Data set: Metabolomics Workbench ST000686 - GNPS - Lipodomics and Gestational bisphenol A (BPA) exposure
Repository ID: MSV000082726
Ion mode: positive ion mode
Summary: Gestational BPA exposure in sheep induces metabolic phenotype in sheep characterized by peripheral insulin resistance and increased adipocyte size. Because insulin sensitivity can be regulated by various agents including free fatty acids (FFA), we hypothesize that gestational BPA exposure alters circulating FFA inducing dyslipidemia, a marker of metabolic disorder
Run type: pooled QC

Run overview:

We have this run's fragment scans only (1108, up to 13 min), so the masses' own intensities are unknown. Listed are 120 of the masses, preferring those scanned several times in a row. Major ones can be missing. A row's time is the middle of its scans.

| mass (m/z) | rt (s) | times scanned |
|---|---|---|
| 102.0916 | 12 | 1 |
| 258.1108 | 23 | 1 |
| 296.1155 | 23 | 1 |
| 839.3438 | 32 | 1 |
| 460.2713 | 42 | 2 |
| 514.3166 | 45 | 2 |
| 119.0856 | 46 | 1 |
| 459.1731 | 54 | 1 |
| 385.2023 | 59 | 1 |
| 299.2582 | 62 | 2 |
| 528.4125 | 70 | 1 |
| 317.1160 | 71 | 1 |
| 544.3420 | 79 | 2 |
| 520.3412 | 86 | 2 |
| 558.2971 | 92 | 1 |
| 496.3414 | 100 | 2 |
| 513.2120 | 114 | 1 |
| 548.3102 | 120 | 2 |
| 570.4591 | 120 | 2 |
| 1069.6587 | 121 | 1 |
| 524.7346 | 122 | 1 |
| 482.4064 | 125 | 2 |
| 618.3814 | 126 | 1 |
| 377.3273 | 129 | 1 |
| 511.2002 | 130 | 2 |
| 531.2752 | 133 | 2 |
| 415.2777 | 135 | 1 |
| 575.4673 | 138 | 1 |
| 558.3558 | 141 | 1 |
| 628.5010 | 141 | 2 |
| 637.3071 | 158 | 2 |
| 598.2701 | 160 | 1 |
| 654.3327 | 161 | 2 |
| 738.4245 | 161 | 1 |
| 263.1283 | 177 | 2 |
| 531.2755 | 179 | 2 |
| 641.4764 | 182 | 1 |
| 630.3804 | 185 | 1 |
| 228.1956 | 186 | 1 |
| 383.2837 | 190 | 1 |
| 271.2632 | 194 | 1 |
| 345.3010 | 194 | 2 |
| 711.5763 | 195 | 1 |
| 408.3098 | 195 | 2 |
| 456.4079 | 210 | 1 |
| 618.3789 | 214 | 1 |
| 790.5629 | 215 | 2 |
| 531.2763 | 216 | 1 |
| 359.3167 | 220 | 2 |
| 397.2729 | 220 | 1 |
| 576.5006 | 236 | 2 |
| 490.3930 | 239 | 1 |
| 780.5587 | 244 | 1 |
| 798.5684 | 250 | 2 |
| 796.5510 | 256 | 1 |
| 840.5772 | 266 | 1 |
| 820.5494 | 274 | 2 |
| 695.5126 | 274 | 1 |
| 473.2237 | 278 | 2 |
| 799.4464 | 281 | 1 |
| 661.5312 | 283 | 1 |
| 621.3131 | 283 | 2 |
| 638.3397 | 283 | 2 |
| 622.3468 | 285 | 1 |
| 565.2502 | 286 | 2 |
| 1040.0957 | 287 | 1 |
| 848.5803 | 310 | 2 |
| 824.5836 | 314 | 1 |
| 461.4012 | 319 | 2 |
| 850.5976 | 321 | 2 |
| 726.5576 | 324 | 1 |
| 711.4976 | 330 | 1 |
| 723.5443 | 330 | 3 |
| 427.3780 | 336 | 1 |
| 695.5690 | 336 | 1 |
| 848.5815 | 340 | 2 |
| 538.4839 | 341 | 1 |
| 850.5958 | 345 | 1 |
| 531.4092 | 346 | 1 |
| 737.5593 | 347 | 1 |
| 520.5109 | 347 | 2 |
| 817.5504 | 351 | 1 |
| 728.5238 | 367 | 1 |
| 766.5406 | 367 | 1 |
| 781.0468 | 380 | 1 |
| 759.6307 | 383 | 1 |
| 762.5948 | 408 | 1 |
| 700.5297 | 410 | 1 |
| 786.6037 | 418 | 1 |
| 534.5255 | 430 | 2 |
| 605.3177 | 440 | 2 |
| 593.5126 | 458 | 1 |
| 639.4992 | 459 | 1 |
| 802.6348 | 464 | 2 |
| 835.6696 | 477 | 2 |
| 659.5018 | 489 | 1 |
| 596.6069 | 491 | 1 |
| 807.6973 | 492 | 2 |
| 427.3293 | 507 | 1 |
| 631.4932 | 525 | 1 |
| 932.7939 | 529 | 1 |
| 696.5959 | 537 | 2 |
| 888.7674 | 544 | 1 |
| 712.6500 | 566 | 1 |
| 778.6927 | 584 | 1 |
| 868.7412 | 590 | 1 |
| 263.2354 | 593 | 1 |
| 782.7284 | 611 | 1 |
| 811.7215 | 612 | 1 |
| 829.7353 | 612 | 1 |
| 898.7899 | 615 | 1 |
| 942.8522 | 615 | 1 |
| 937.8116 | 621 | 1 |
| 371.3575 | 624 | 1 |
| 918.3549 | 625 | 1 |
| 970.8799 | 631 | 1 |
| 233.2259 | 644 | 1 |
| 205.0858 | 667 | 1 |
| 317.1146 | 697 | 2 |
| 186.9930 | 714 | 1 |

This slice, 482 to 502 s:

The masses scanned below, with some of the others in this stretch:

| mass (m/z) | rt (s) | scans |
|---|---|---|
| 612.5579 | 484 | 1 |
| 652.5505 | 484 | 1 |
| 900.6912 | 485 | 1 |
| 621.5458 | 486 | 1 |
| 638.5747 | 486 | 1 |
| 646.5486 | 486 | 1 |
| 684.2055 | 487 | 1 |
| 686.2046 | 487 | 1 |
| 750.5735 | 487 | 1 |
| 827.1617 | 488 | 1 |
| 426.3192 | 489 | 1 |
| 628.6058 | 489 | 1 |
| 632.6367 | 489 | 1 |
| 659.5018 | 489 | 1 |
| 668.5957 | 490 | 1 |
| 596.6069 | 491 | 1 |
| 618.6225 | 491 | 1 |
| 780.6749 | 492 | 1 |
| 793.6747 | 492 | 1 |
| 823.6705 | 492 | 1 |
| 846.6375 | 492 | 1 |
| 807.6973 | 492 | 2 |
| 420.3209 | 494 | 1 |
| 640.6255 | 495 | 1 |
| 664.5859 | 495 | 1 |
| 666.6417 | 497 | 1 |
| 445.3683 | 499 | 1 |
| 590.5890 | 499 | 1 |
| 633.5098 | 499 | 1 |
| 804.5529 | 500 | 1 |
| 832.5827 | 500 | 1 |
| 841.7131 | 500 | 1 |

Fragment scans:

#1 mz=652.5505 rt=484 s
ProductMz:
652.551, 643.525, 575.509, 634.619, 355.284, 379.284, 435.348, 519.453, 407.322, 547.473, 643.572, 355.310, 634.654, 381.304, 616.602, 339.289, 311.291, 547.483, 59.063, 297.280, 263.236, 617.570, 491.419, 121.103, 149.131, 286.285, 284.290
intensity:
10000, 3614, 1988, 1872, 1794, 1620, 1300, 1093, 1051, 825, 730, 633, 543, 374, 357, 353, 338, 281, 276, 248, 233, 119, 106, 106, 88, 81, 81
Best ion formula, uncertain: C39H74NO6+.
Peak formulas, by exact mass: 263.236 C18H31O+; 339.289 C21H39O3+; 355.284 C21H39O4+; 379.284 C23H39O4+; 435.348 C27H47O4+; 519.453 C37H59O+; 547.473 C35H63O4+ (loss of C4H11NO2); 652.551 C39H74NO6+ (precursor)

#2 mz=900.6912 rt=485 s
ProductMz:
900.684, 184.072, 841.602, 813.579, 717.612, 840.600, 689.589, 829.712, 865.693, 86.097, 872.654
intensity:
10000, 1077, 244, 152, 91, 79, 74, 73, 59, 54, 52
Likely formula C54H94NO7P ([M+H]+, ion C54H95NO7P+).
Peak formulas, by exact mass: 86.097 C5H12N+; 184.072 C5H15NO4P+; 689.589 C47H77O3+; 813.579 C49H82O7P+ (loss of C5H13N); 872.654 C52H91NO7P+ (loss of C2H4); 900.684 C54H95NO7P+ (precursor)

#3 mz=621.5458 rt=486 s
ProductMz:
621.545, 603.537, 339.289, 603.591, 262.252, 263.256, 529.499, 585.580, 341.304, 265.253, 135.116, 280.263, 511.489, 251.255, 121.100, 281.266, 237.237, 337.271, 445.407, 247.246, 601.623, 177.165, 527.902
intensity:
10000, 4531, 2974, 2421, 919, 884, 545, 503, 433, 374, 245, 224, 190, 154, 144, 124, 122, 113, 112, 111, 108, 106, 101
Best ion formula, uncertain: C39H73O5+.
Peak formulas, by exact mass: 135.116 C10H15+; 265.253 C18H33O+; 339.289 C21H39O3+; 341.304 C21H41O3+; 511.489 C36H63O+; 529.499 C36H65O2+ (loss of C3H8O3); 603.537 C39H71O4+ (loss of H2O); 621.545 C39H73O5+ (precursor)

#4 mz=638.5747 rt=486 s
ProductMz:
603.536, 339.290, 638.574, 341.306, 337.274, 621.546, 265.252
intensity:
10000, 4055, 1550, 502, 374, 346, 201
Lipid: DG 18:1_18:1 (C39H72O5, [M+NH4]+).
Peak formulas, by exact mass: 339.290 C21H39O3+; 341.306 C21H41O3+; 603.536 C39H71O4+ (loss of H2O + NH3); 638.574 C39H76NO5+ (precursor)

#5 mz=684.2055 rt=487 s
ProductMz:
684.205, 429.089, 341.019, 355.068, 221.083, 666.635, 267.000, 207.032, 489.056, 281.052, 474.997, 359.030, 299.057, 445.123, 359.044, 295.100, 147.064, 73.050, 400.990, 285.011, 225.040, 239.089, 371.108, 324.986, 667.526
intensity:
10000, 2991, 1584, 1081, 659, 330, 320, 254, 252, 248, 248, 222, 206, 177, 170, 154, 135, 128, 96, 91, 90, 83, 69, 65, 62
Likely siloxane background ion.

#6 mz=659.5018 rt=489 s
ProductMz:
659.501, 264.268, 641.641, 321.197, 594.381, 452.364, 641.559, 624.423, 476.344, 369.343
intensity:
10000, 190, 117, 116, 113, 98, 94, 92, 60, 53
Appears at about the same time as scan 4, and together they fit one molecule, C39H72O5, as [M+NH4]+ there and [M+K]+ here. The ion is then C39H72KO5+.

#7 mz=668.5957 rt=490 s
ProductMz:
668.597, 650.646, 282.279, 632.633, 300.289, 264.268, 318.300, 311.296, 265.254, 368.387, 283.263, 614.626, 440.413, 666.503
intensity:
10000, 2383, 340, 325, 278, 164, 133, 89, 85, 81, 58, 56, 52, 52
Composition C42H79NNaO3+; not identified further. This ion alone may not settle the call.

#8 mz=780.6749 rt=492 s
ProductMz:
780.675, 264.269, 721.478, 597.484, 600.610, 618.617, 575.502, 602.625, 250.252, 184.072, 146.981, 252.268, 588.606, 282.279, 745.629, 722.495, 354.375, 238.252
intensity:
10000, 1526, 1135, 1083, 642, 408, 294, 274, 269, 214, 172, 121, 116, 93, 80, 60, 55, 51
Likely formula C47H91NO8 ([M+H-H2O]+, ion C47H90NO7+).
Peak formulas, by exact mass: 250.252 C17H32N+; 252.268 C17H34N+; 264.269 C18H34N+; 282.279 C18H36NO+; 575.502 C37H67O4+; 588.606 C40H78NO+ (loss of C7H12O6); 600.610 C41H78NO+ (loss of C6H12O6); 602.625 C41H80NO+ (loss of C6H10O6); 618.617 C41H80NO2+ (loss of C6H10O5); 745.629 C47H85O6+ (loss of H2O + NH3); 780.675 C47H90NO7+ (precursor)

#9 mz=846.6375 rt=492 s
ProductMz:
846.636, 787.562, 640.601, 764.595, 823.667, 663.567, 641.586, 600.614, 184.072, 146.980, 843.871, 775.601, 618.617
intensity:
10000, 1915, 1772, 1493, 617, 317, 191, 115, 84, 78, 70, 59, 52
Probably PC O-40:4, C48H90NO7P, as [M+Na]+.
Peak formulas, by exact mass: 146.980 C2H5NaO4P+; 787.562 C45H81NaO7P+ (loss of C3H9N); 846.636 C48H90NNaO7P+ (precursor)

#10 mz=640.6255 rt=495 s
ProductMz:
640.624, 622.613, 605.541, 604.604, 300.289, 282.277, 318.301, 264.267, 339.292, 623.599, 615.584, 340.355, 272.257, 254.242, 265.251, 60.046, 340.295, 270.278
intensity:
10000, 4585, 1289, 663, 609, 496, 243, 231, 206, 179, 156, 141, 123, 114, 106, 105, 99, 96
Probably Cer 40:0;O3, C40H81NO4, as [M+H]+.
Peak formulas, by exact mass: 264.267 C18H34N+; 282.277 C18H36NO+; 300.289 C18H38NO2+; 318.301 C18H40NO3+; 604.604 C40H78NO2+ (loss of 2 H2O); 622.613 C40H80NO3+ (loss of H2O); 640.624 C40H82NO4+ (precursor)

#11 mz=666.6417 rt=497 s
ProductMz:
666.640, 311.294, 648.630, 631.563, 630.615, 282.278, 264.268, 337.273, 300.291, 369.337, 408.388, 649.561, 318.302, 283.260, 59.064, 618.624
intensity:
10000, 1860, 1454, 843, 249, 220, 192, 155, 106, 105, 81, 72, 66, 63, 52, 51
Tentatively the lipid Cer 42:1;O3 (C42H83NO4, [M+H]+).
Peak formulas, by exact mass: 264.268 C18H34N+; 282.278 C18H36NO+; 300.291 C18H38NO2+; 311.294 C20H39O2+; 337.273 C21H37O3+; 369.337 C23H45O3+; 630.615 C42H80NO2+ (loss of 2 H2O); 648.630 C42H82NO3+ (loss of H2O); 666.640 C42H84NO4+ (precursor)

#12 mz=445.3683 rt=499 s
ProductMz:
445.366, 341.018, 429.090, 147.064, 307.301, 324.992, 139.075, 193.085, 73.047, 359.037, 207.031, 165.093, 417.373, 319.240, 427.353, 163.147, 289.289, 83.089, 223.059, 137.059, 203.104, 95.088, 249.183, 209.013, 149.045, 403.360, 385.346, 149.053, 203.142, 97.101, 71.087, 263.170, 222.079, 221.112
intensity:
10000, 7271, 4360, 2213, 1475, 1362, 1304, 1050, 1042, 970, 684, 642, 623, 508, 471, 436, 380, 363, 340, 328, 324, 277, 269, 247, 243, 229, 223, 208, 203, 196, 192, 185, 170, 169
Likely siloxane background ion.

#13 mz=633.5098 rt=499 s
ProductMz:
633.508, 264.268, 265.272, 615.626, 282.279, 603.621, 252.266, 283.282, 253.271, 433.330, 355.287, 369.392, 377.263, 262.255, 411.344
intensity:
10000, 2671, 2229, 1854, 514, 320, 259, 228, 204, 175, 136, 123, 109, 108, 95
Composition C37H70NaO6+; not identified further. This ion alone may not settle the call.

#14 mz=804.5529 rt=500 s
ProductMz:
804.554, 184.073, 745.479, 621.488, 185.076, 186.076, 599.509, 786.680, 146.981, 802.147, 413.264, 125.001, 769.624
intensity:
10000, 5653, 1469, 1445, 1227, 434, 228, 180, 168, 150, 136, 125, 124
Probably PC 38:7, C46H78NO8P, as [M+H]+. A better scan would help confirm this.
Peak formulas, by exact mass: 184.073 C5H15NO4P+; 745.479 C43H70O8P+ (loss of C3H9N); 804.554 C46H79NO8P+ (precursor)

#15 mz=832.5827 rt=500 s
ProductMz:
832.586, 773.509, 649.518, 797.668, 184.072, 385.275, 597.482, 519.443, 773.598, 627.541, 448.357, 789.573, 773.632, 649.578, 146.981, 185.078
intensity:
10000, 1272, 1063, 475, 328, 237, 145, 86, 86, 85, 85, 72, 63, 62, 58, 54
Likely formula C46H84NO8P ([M+Na]+, ion C46H84NNaO8P+). A better scan would help confirm this.
Peak formulas, by exact mass: 146.981 C2H5NaO4P+; 385.275 C25H37O3+; 519.443 C33H59O4+; 627.541 C36H77NaO4P+; 773.509 C43H75NaO8P+ (loss of C3H9N); 789.573 C45H83NaO7P+ (loss of HNCO); 832.586 C46H84NNaO8P+ (precursor)

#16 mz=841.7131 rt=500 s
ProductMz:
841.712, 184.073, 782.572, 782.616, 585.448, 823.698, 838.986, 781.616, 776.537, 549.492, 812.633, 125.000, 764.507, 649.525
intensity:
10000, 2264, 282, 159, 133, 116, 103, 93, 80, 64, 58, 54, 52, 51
Best ion formula, uncertain: C49H98N2O6P+. A better scan would help confirm this.
Peak formulas, by exact mass: 184.073 C5H15NO4P+; 823.698 C49H96N2O5P+ (loss of H2O); 841.712 C49H98N2O6P+ (precursor)

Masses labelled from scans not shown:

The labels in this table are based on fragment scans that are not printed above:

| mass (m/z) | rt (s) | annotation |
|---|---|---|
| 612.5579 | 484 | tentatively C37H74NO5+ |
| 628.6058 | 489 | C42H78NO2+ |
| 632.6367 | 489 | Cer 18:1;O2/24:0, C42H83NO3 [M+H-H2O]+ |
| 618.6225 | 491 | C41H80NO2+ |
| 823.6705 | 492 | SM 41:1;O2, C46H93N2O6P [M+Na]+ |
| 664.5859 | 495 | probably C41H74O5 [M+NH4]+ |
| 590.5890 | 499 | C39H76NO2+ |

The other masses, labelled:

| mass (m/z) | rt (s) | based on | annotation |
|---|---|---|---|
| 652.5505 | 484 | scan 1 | tentatively C39H74NO6+ |
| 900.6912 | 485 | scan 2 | probably C54H94NO7P [M+H]+ |
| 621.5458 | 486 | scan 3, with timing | probably [M+H]+ of the molecule that gives 638.5747 (DG 18:1_18:1) |
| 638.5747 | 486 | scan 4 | DG 18:1_18:1, C39H72O5 [M+NH4]+ |
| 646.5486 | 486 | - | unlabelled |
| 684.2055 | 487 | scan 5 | probably a siloxane background ion |
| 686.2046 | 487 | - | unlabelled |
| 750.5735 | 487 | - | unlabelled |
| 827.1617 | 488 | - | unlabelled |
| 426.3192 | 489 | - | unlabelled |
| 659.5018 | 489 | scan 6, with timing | probably [M+K]+ of the molecule that gives 638.5747 (DG 18:1_18:1) |
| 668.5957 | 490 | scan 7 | probably C42H79NNaO3+ |
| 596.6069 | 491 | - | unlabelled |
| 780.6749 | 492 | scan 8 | probably C47H91NO8 [M+H-H2O]+ |
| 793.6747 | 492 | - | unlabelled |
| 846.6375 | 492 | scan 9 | likely PC O-40:4, C48H90NO7P [M+Na]+ |
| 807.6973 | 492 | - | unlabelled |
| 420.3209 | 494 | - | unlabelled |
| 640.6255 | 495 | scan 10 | likely Cer 40:0;O3, C40H81NO4 [M+H]+ |
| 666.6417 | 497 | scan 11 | tentatively Cer 42:1;O3, C42H83NO4 [M+H]+ |
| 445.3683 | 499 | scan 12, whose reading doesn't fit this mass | unlabelled |
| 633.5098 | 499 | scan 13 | probably C37H70NaO6+ |
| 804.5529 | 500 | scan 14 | likely PC 38:7, C46H78NO8P [M+H]+ |
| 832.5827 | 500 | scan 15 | probably C46H84NO8P [M+Na]+ |
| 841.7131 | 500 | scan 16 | tentatively C49H98N2O6P+ |

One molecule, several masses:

- At 486 s, 3 masses probably come from one molecule, DG 18:1_18:1 (C39H72O5): 638.5747 [M+NH4]+, 621.5458 [M+H]+ and 659.5018 [M+K]+.